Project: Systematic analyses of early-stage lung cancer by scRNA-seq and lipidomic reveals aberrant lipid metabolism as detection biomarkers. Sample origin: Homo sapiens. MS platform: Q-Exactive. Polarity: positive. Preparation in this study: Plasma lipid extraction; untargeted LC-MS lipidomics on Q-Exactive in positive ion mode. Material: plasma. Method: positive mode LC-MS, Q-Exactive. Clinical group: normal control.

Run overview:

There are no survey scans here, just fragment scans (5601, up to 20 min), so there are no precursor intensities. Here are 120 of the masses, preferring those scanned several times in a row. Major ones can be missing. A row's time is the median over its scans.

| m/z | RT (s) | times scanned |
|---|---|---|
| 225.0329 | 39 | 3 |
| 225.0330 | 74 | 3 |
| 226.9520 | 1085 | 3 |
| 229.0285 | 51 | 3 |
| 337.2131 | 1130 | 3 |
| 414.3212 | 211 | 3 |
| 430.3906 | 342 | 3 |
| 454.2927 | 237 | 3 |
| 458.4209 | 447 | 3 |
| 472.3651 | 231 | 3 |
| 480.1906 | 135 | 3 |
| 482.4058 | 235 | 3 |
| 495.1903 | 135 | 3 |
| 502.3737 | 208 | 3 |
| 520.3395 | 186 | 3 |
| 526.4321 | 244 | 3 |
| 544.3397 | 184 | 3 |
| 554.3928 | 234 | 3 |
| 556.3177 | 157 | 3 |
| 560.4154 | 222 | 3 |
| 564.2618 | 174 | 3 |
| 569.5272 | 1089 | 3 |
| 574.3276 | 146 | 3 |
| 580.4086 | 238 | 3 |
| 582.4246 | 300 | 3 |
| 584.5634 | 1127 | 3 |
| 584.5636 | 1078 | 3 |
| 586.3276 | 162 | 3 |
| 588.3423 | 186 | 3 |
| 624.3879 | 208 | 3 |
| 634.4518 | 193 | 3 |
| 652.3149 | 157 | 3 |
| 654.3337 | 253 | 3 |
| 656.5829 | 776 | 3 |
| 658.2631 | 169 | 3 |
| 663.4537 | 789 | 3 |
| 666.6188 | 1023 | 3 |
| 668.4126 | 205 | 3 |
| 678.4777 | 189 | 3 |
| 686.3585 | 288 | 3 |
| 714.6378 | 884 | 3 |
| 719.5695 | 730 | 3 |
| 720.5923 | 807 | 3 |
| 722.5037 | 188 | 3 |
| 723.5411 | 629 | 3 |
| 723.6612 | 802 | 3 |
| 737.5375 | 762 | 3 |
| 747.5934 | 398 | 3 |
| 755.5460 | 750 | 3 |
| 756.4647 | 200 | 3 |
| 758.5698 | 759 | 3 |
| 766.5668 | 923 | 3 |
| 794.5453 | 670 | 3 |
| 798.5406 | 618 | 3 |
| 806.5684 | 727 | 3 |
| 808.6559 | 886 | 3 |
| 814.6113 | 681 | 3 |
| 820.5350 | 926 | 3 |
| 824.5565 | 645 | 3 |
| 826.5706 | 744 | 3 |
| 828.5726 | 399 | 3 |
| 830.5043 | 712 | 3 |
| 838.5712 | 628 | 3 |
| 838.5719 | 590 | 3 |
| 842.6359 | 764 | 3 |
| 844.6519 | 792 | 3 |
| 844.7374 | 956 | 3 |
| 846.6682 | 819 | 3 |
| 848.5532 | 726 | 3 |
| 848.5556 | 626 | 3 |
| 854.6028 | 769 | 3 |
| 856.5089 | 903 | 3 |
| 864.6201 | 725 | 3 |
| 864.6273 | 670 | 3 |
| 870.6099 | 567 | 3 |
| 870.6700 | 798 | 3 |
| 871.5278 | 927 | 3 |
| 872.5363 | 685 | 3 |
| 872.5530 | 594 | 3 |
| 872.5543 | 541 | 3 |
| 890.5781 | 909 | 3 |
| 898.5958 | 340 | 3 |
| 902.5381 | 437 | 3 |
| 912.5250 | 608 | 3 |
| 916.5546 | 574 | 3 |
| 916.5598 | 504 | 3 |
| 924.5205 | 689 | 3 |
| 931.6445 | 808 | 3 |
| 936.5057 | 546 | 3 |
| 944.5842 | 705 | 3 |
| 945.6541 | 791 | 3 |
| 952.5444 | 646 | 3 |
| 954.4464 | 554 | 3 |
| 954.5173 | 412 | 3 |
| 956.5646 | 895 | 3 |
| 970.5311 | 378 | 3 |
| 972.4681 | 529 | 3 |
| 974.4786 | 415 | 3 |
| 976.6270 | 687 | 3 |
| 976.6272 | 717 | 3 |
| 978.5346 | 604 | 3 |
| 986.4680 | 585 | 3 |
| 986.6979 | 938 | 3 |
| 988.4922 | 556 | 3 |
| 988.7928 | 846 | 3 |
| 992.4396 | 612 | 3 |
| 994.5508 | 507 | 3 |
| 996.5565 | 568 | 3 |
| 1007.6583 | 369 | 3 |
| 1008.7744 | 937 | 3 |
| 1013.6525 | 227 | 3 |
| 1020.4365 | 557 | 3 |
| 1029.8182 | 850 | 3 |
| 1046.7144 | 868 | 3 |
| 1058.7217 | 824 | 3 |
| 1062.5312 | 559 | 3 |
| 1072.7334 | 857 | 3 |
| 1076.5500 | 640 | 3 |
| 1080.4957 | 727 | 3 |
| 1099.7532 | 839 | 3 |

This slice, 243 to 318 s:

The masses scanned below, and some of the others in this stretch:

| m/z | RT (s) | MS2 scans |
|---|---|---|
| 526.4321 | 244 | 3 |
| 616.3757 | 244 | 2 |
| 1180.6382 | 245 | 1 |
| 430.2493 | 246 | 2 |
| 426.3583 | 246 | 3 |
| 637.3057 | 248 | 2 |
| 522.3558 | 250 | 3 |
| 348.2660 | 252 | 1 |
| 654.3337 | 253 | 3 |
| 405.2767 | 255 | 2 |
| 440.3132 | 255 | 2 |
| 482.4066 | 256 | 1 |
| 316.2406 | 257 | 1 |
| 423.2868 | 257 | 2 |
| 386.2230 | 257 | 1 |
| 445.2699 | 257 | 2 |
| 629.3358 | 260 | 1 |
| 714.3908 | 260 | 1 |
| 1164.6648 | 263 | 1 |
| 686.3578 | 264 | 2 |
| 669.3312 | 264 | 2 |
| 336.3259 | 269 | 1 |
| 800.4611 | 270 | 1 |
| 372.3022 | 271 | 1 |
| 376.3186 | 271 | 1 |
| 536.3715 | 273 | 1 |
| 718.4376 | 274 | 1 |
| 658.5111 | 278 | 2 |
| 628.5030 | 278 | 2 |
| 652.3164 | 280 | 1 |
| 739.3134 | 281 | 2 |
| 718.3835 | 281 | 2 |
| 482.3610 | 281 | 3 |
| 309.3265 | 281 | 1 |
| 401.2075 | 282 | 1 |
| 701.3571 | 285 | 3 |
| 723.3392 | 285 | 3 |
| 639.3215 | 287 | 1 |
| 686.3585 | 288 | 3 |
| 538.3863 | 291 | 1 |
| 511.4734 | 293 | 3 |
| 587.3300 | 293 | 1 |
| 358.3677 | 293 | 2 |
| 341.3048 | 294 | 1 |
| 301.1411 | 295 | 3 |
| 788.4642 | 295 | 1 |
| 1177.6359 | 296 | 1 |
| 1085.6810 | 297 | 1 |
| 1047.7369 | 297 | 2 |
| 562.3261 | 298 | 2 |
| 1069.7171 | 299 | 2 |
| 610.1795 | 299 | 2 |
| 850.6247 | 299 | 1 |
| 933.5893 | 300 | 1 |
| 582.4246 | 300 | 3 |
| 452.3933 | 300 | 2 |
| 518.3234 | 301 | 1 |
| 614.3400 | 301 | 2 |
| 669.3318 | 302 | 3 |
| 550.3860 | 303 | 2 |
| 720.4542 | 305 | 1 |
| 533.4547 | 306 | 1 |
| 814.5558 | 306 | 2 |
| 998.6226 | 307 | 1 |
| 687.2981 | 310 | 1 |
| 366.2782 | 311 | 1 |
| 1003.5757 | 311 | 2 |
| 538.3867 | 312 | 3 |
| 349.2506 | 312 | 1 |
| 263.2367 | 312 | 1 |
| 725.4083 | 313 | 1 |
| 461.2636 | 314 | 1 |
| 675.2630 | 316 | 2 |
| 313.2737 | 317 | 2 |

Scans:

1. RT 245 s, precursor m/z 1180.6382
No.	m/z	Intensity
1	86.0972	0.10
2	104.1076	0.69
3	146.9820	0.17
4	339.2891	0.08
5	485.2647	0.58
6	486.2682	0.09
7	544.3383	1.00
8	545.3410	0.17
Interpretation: Small ions: 104.1076 C5H14NO+, 86.0972 C5H12N+. Commonly read as 104.1076 (choline), though other structures fit.

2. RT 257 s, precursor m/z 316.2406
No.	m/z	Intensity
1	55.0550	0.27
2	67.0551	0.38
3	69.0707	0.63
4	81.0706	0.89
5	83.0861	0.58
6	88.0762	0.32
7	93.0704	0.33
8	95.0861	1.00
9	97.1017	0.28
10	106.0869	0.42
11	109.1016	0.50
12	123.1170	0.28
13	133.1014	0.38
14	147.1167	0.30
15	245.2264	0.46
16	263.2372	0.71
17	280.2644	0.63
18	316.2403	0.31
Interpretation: Candidate ion formulas, none certain: C17H35NO2P+, score 0.11. Precursor loses HCl to 280.2644. Small ions: 133.1014 C10H13+, 123.1170 C9H15+, 109.1016 C8H13+, 106.0869 C4H12NO2+, 97.1017 C7H13+, 95.0861 C7H11+, 93.0704 C7H9+, 88.0762 C4H10NO+, 83.0861 C6H11+, 81.0706 C6H9+, 69.0707 C5H9+, 67.0551 C5H7+, 55.0550 C4H7+.

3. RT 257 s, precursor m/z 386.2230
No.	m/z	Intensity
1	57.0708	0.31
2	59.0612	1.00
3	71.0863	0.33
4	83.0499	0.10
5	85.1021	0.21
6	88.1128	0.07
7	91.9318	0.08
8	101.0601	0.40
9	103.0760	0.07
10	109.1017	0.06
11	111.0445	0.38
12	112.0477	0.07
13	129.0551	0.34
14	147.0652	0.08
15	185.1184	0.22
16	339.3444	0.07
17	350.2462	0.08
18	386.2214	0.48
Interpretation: Small ions: 109.1017 C8H13+, 88.1128 C5H14N+, 85.1021 C6H13+, 71.0863 C5H11+, 59.0612 C2H7N2+, 57.0708 C4H9+.

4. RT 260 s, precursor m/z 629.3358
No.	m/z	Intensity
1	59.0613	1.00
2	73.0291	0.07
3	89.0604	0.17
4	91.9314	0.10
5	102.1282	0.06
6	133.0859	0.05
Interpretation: Small ions: 102.1282 C6H16N+, 89.0604 C4H9O2+, 73.0291 C3H5O2+, 59.0613 C2H7N2+. Commonly read as 89.0604 (polyethylene glycol unit), though other structures fit.

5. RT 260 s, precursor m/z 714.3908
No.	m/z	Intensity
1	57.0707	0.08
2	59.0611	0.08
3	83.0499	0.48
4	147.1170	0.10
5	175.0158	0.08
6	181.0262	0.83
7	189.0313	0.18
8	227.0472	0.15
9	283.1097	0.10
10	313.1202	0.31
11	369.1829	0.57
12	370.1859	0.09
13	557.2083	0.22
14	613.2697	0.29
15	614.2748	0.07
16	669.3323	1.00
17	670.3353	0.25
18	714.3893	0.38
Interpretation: Precursor loses C2H7N to 669.3323. Small ions: 59.0611 C2H7N2+, 57.0707 C4H9+.

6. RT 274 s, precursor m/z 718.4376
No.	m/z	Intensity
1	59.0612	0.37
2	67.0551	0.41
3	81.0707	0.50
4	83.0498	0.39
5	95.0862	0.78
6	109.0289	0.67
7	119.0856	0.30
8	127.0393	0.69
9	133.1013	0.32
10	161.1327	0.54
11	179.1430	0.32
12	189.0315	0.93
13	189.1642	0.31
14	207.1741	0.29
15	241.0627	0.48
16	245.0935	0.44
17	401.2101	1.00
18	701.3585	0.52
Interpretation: Small ions: 133.1013 C10H13+, 119.0856 C9H11+, 95.0862 C7H11+, 81.0707 C6H9+, 67.0551 C5H7+, 59.0612 C2H7N2+.

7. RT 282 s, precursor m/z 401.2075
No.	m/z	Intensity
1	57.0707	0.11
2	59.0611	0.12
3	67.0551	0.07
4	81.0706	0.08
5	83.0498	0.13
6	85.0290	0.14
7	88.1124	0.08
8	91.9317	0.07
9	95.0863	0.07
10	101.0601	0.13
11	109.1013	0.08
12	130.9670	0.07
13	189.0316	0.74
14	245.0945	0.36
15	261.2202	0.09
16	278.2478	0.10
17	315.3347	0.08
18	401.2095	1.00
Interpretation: Candidate ion formulas, none certain: C22H29N2O5+, score 0.24. Small ions: 109.1013 C8H13+, 95.0863 C7H11+, 88.1124 C5H14N+, 85.0290 C4H5O2+, 81.0706 C6H9+, 67.0551 C5H7+, 59.0611 C2H7N2+, 57.0707 C4H9+.

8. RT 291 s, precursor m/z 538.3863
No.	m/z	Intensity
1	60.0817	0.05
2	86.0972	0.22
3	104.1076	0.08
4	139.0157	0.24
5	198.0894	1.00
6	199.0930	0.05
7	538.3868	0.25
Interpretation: Likely formula C27H56NO7P ([M+H]+, ion C27H57NO7P+). Estimated probability 0.86.
Candidates, with the chance of each:
CCCCCCCCCCCCCCCCOCC(COP(=O)(OC)OCC[N+](C)(C)C)OC(C)=O as [M]+: 0.12
CCCCCCCCCCCCCCCCCC(=O)OCC(O)COP(=O)([O-])OCCC[N+](C)(C)C as [M+H]+: 0.05
CCCCCCCCCCCCCCCCCC(=O)OCC(COP(=O)(O)OCC[N+](C)(C)C)OC as [M+H]+: 0.03
other: 0.80
Peak assignments:
60.0817 = C3H10N+
86.0972 = C5H12N+
104.1076 = C5H14NO+
139.0157 = C3H8O4P+
198.0894 = C6H17NO4P+
538.3868 = C27H57NO7P+ (precursor)

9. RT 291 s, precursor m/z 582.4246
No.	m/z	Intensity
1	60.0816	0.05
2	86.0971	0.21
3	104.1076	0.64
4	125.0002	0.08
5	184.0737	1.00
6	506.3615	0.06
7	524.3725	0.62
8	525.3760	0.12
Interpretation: Small ions: 104.1076 C5H14NO+, 86.0971 C5H12N+. Commonly read as 104.1076 (choline), though other structures fit.

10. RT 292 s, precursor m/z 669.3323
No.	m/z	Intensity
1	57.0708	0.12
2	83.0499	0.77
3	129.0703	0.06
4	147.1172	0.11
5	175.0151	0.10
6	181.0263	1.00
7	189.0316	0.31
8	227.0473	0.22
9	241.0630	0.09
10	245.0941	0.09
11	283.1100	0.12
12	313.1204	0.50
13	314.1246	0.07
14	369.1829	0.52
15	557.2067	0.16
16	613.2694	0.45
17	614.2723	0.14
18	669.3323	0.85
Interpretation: Likely formula C34H54O9P2 ([M+H]+, ion C34H55O9P2+). Estimated probability 0.84.
Candidates for C34H54O9P2 [M+H]+, with the chance of each:
COP(=O)(OCC1(CO)COP(=O)(Oc2ccc(C(C)(C)C)cc2C(C)(C)C)OC1)Oc1ccc(C(C)(C)C)cc1C(C)(C)C (in silico): 0.19
other: 0.81
Peak assignments:
57.0708 = C4H9+
83.0499 = C5H7O+
129.0703 = C10H9+
147.1172 = C11H15+
175.0151 = C6H8O4P+
181.0263 = C5H10O5P+
189.0316 = C7H10O4P+
227.0473 = C10H12O4P+
241.0630 = C11H14O4P+
245.0941 = C11H18O4P+
283.1100 = C14H20O4P+
313.1204 = C15H22O5P+
369.1829 = C19H30O5P+
557.2067 = C26H39O9P2+
613.2694 = C30H47O9P2+ (C4H8 lost)
669.3323 = C34H55O9P2+ (precursor)

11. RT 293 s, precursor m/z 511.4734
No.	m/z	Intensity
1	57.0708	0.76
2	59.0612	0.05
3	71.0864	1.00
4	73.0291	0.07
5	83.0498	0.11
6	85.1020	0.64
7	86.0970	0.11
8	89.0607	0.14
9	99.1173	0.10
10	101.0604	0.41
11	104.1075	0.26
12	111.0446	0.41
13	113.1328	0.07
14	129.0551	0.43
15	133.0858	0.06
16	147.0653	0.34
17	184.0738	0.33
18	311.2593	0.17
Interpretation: Small ions: 113.1328 C8H17+, 104.1075 C5H14NO+, 99.1173 C7H15+, 89.0607 C4H9O2+, 86.0970 C5H12N+, 85.1020 C6H13+, 73.0291 C3H5O2+, 71.0864 C5H11+, 57.0708 C4H9+. Commonly read as 104.1075 (choline), though other structures fit.

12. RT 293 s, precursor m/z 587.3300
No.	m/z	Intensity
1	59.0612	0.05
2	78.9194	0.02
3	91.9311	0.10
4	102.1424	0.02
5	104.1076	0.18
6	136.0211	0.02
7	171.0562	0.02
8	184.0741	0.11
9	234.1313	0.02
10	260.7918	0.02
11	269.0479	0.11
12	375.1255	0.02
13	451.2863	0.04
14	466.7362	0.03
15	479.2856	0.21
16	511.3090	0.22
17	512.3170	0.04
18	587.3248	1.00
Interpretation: Small ions: 104.1076 C5H14NO+, 59.0612 C2H7N2+. Commonly read as 104.1076 (choline), though other structures fit.

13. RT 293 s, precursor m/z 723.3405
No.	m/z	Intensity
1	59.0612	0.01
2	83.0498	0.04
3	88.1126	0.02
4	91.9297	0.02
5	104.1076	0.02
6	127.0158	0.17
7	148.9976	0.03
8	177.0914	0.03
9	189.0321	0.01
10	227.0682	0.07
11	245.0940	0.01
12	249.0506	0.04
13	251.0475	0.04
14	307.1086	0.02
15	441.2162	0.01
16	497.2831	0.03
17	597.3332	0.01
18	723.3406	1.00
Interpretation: Likely formula C35H58O10P2 ([M+Na]+, ion C35H58NaO10P2+). Estimated probability 0.75.
Candidates for C35H58O10P2 [M+Na]+, with the chance of each:
COP(=O)(OC)OCC(CO)(CO)COP(=O)(Oc1ccc(C(C)(C)C)cc1C(C)(C)C)Oc1ccc(C(C)(C)C)cc1C(C)(C)C (in silico): 0.19
other: 0.81
Peak assignments:
83.0498 = C5H7O+
148.9976 = C2H7NaO4P+
177.0914 = C11H13O2+
249.0506 = C7H15NaO6P+
723.3406 = C35H58NaO10P2+ (precursor)

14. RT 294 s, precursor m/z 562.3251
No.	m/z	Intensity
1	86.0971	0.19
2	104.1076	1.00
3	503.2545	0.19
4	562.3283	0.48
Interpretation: A weak lead: LPC 18:0, C26H54NO7P, [M+K]+. Estimated probability 0.56.
Peak assignments:
86.0971 = C5H12N+
104.1076 = C5H14NO+
503.2545 = C23H45KO7P+ (C3H9N lost)
562.3283 = C26H54KNO7P+ (precursor)

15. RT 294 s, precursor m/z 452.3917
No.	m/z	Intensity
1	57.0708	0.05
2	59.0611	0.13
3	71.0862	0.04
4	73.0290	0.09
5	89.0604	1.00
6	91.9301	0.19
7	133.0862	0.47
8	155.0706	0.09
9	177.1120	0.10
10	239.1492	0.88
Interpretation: Tentatively CCCCCCCCCCCCCCOCCOCCOCCOCCOCCO or a related isomer (C24H50O6, [M+NH4]+). Estimated probability 0.57.
Peak assignments:
57.0708 = C4H9+
71.0862 = C5H11+
73.0290 = C3H5O2+
155.0706 = C8H11O3+
239.1492 = C10H23O6+

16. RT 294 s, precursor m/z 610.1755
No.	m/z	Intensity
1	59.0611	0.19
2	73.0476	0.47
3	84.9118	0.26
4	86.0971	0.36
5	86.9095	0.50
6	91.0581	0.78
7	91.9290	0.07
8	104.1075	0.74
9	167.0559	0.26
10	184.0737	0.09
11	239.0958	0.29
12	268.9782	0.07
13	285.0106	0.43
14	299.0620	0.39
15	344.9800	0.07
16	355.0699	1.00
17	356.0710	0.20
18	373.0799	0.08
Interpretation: Reads as siloxane background ion. Estimated probability 0.95.

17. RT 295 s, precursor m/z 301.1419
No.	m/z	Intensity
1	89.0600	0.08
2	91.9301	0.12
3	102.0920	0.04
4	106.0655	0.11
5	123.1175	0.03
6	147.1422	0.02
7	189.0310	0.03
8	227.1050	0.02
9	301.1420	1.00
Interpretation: Small ions: 123.1175 C9H15+, 106.0655 C7H8N+, 89.0600 C4H9O2+. Commonly read as 89.0600 (polyethylene glycol unit), though other structures fit.

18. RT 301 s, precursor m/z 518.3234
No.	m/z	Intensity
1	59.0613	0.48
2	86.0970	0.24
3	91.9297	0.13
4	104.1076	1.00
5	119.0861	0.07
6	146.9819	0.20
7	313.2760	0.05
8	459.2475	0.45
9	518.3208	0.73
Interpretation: Probably LPC 16:0, C24H50NO7P, as [M+Na]+. Estimated probability 0.70.
Peak assignments:
86.0970 = C5H12N+
104.1076 = C5H14NO+
119.0861 = C9H11+
146.9819 = C2H5NaO4P+
313.2760 = C19H37O3+
459.2475 = C21H41NaO7P+ (C3H9N lost)
518.3208 = C24H50NNaO7P+ (precursor)

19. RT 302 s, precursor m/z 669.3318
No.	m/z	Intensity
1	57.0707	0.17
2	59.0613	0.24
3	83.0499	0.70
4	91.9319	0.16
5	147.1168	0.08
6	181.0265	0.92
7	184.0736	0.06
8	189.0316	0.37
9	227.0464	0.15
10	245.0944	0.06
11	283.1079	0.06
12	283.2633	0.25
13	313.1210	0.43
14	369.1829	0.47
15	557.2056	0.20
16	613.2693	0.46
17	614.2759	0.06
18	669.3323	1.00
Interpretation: Likely formula C34H54O9P2 ([M+H]+, ion C34H55O9P2+). Estimated probability 0.82.
Candidates for C34H54O9P2 [M+H]+, with the chance of each:
COP(=O)(OCC1(CO)COP(=O)(Oc2ccc(C(C)(C)C)cc2C(C)(C)C)OC1)Oc1ccc(C(C)(C)C)cc1C(C)(C)C (in silico): 0.19
other: 0.81
Peak assignments:
57.0707 = C4H9+
83.0499 = C5H7O+
147.1168 = C11H15+
181.0265 = C5H10O5P+
189.0316 = C7H10O4P+
227.0464 = C10H12O4P+
245.0944 = C11H18O4P+
283.2633 = C18H35O2+
313.1210 = C15H22O5P+
369.1829 = C19H30O5P+
557.2056 = C26H39O9P2+
613.2693 = C30H47O9P2+ (C4H8 lost)
669.3323 = C34H55O9P2+ (precursor)

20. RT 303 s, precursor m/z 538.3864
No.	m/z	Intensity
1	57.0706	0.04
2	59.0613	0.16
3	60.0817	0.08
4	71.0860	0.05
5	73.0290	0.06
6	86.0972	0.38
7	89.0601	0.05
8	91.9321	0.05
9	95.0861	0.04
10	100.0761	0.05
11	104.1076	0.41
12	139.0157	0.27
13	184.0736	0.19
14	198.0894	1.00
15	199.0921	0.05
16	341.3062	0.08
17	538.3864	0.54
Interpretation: Likely formula C27H56NO7P ([M+H]+, ion C27H57NO7P+). Estimated probability 0.86.
Candidates, with the chance of each:
CCCCCCCCCCCCCCCCOCC(COP(=O)(OC)OCC[N+](C)(C)C)OC(C)=O as [M]+: 0.12
CCCCCCCCCCCCCCCCCC(=O)OCC(O)COP(=O)([O-])OCCC[N+](C)(C)C as [M+H]+: 0.05
CCCCCCCCCCCCCCCCCC(=O)OCC(COP(=O)(O)OCC[N+](C)(C)C)OC as [M+H]+: 0.03
other: 0.80
Peak assignments:
57.0706 = C4H9+
60.0817 = C3H10N+
71.0860 = C5H11+
73.0290 = C3H5O2+
86.0972 = C5H12N+
95.0861 = C7H11+
100.0761 = C5H10NO+
104.1076 = C5H14NO+
139.0157 = C3H8O4P+
198.0894 = C6H17NO4P+
341.3062 = C21H41O3+
538.3864 = C27H57NO7P+ (precursor)

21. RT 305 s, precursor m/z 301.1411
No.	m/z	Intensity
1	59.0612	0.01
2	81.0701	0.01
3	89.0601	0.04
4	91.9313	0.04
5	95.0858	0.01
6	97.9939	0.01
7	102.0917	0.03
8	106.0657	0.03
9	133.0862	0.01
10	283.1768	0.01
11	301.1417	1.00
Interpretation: Small ions: 106.0657 C7H8N+, 95.0858 C7H11+, 89.0601 C4H9O2+, 81.0701 C6H9+, 59.0612 C2H7N2+. Commonly read as 89.0601 (polyethylene glycol unit), though other structures fit.

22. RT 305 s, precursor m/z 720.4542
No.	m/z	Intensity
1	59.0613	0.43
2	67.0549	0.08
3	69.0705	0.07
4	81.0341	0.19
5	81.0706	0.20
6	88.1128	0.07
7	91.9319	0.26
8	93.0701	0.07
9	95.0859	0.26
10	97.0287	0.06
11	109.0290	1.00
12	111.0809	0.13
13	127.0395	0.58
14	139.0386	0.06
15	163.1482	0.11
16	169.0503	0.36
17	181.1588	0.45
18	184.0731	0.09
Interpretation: Likely formula C36H62O13 ([M+NH4]+, ion C36H66NO13+). Estimated probability 0.77.
Peak assignments:
67.0549 = C5H7+
69.0705 = C5H9+
81.0341 = C5H5O+
81.0706 = C6H9+
93.0701 = C7H9+
95.0859 = C7H11+
97.0287 = C5H5O2+
109.0290 = C6H5O2+
111.0809 = C7H11O+
127.0395 = C6H7O3+
139.0386 = C7H7O3+
163.1482 = C12H19+
169.0503 = C8H9O4+
181.1588 = C12H21O+

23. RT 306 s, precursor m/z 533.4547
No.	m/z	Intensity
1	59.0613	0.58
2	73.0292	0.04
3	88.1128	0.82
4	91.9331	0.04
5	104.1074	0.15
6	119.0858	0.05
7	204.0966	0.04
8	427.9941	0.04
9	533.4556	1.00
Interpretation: The ion is C32H62NaO4+. Another ion of the same compound would help confirm this. Some main peaks are unassigned, so the spectrum may be mixed.

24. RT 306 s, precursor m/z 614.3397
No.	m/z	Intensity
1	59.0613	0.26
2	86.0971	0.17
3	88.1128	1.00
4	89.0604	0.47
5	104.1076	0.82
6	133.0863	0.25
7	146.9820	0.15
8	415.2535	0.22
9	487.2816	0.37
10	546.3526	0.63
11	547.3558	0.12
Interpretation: Small ions: 104.1076 C5H14NO+, 89.0604 C4H9O2+, 88.1128 C5H14N+, 86.0971 C5H12N+, 59.0613 C2H7N2+. Commonly read as 104.1076 (choline), 89.0604 (polyethylene glycol unit), 86.0971 (leucine or isoleucine immonium), though other structures fit.

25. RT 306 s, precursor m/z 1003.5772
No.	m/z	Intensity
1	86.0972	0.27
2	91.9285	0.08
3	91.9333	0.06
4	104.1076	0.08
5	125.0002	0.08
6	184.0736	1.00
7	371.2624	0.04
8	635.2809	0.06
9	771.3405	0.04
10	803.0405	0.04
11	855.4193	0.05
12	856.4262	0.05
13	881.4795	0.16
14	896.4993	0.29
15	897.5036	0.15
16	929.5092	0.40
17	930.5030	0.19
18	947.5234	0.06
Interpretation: Small ions: 104.1076 C5H14NO+, 86.0972 C5H12N+.

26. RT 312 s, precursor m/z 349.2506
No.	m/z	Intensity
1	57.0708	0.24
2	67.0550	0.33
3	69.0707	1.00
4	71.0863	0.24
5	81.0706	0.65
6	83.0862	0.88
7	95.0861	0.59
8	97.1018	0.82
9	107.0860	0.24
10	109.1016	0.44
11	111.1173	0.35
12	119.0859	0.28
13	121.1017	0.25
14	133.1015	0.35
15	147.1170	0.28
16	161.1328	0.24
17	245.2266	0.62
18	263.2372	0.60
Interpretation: Likely formula C19H37ClO3 ([M+H]+, ion C19H38ClO3+). Another ion of the same compound would help confirm this. Estimated probability 0.85.
Peak assignments:
57.0708 = C4H9+
67.0550 = C5H7+
69.0707 = C5H9+
71.0863 = C5H11+
81.0706 = C6H9+
83.0862 = C6H11+
95.0861 = C7H11+
97.1018 = C7H13+
107.0860 = C8H11+
109.1016 = C8H13+
111.1173 = C8H15+
119.0859 = C9H11+
121.1017 = C9H13+
133.1015 = C10H13+
147.1170 = C11H15+
161.1328 = C12H17+
245.2266 = C18H29+
263.2372 = C18H31O+

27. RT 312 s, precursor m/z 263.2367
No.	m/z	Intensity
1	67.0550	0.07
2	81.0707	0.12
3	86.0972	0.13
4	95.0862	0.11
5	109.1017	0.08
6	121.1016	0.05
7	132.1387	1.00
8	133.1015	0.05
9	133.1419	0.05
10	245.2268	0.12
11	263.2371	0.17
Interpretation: Precursor loses H2O to 245.2268. Small ions: 121.1016 C9H13+, 109.1017 C8H13+, 95.0862 C7H11+, 81.0707 C6H9+, 67.0550 C5H7+.

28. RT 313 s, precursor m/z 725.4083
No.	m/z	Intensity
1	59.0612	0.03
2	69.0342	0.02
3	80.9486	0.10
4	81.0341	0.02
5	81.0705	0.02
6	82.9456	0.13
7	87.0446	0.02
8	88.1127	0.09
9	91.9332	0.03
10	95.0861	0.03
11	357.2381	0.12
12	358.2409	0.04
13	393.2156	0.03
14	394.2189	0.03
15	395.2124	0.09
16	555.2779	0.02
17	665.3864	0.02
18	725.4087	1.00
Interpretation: Ion formula probably C36H62NaO13+. Another ion of the same compound would help confirm this.

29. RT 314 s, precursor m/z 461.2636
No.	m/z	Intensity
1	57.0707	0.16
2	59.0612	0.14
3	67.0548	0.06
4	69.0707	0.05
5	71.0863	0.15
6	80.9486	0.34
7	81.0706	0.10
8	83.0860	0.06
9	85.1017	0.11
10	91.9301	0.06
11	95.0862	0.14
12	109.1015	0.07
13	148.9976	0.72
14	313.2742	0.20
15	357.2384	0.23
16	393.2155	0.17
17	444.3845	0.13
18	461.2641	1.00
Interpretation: Likely formula C21H43O7P ([M+Na]+, ion C21H43NaO7P+). Estimated probability 0.77.
Peak assignments:
57.0707 = C4H9+
67.0548 = C5H7+
69.0707 = C5H9+
71.0863 = C5H11+
81.0706 = C6H9+
83.0860 = C6H11+
85.1017 = C6H13+
95.0862 = C7H11+
109.1015 = C8H13+
148.9976 = C2H7NaO4P+
313.2742 = C19H37O3+
461.2641 = C21H43NaO7P+ (precursor)

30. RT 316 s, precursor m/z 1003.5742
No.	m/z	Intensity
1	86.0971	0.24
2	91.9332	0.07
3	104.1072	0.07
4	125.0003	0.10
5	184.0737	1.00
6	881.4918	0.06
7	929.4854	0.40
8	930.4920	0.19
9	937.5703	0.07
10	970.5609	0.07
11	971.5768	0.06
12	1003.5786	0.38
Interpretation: Small ions: 104.1072 C5H14NO+, 86.0971 C5H12N+.

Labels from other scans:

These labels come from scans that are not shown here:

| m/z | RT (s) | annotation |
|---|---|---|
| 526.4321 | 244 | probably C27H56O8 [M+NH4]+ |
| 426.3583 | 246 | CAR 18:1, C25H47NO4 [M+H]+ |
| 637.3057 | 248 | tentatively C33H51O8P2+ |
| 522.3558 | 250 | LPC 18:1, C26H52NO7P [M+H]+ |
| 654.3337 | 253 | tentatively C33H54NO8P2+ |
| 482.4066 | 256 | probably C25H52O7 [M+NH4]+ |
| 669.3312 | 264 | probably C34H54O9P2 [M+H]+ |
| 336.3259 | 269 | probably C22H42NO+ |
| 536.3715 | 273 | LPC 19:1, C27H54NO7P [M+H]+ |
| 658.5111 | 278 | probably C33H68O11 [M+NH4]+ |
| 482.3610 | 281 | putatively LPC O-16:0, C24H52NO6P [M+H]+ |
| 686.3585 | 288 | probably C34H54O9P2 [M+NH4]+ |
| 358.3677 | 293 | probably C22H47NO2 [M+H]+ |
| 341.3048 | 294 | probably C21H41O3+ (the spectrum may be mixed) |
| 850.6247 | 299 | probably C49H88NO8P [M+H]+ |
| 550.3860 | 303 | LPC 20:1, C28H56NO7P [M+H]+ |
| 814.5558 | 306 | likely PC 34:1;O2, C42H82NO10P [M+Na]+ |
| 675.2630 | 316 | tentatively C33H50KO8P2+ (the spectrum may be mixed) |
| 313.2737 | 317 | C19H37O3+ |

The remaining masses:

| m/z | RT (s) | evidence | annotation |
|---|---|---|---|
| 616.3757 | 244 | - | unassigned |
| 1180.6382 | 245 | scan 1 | unassigned |
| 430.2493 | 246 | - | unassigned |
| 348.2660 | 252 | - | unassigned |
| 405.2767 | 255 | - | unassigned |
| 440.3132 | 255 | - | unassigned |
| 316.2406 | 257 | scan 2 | unassigned |
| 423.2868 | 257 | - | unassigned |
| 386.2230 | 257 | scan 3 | unassigned |
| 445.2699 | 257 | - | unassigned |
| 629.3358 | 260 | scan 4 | unassigned |
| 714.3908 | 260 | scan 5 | unassigned |
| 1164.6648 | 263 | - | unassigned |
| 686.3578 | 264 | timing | probably [M+NH4]+ of the molecule that gives 669.3312 (C34H54O9P2) |
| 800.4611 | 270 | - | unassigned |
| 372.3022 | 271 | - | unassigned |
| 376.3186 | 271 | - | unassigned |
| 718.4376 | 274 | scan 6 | unassigned |
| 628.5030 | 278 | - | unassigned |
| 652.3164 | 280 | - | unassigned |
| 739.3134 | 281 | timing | probably [M+K]+ of the molecule that gives 723.3392 (C35H58O10P2) |
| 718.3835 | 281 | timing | probably [M+NH4]+ of the molecule that gives 723.3392 (C35H58O10P2) |
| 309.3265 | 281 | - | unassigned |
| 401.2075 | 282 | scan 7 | unassigned |
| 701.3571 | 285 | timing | probably [M+H]+ of the molecule that gives 723.3392 (C35H58O10P2) |
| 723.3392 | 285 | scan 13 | probably C35H58O10P2 [M+Na]+ |
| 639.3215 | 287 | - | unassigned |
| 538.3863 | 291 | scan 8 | probably C27H56NO7P [M+H]+ |
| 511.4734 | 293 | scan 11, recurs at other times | unassigned (perhaps background, or a peak's tail) |
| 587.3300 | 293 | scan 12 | unassigned |
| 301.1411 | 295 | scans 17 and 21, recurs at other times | unassigned (perhaps background, or a peak's tail) |
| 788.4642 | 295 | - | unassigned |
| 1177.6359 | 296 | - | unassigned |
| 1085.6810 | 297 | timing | probably [2M+K]+ of the molecule that gives 562.3261 (tentatively LPC 18:0) |
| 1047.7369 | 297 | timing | probably [2M+H]+ of the molecule that gives 562.3261 (tentatively LPC 18:0) |
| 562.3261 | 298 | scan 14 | tentatively LPC 18:0, C26H54NO7P [M+K]+ |
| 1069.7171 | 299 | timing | probably [2M+Na]+ of the molecule that gives 562.3261 (tentatively LPC 18:0) |
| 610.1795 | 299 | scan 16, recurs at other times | probably a siloxane background ion (perhaps background, or a peak's tail) |
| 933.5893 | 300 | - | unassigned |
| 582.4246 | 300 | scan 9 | unassigned |
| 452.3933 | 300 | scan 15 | tentatively CCCCCCCCCCCCCCOCCOCCOCCOCCOCCO or an isomer, C24H50O6 [M+NH4]+, usually a lab contaminant |
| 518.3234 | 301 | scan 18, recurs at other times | likely LPC 16:0, C24H50NO7P [M+Na]+ (perhaps background, or a peak's tail) |
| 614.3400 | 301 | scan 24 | unassigned |
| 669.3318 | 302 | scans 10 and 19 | probably C34H54O9P2 [M+H]+ |
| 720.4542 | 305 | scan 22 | probably C36H62O13 [M+NH4]+ |
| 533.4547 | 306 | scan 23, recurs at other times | probably C32H62NaO4+ (the spectrum may be mixed) (perhaps background, or a peak's tail) |
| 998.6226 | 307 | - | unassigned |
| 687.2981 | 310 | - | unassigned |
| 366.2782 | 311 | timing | probably [M+NH4]+ of the molecule that gives 349.2506 (C19H37ClO3) |
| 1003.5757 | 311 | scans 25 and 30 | unassigned |
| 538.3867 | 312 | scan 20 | probably C27H56NO7P [M+H]+ |
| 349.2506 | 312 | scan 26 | probably C19H37ClO3 [M+H]+ |
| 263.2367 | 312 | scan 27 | unassigned |
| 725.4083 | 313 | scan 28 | tentatively C36H62NaO13+ |
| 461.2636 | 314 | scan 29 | probably C21H43O7P [M+Na]+ |

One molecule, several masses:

- At 264 s, 2 masses probably come from one molecule, C34H54O9P2: 669.3312 [M+H]+ and 686.3578 [M+NH4]+.
- At 285 s, 4 masses probably come from one molecule, C35H58O10P2: 723.3392 [M+Na]+, 701.3571 [M+H]+, 718.3835 [M+NH4]+ and 739.3134 [M+K]+.
- At 298 s, 4 masses probably come from one molecule, tentatively LPC 18:0 (C26H54NO7P): 562.3261 [M+K]+, 1047.7369 [2M+H]+, 1069.7171 [2M+Na]+ and 1085.6810 [2M+K]+.
- At 312 s, 2 masses probably come from one molecule, C19H37ClO3: 349.2506 [M+H]+ and 366.2782 [M+NH4]+.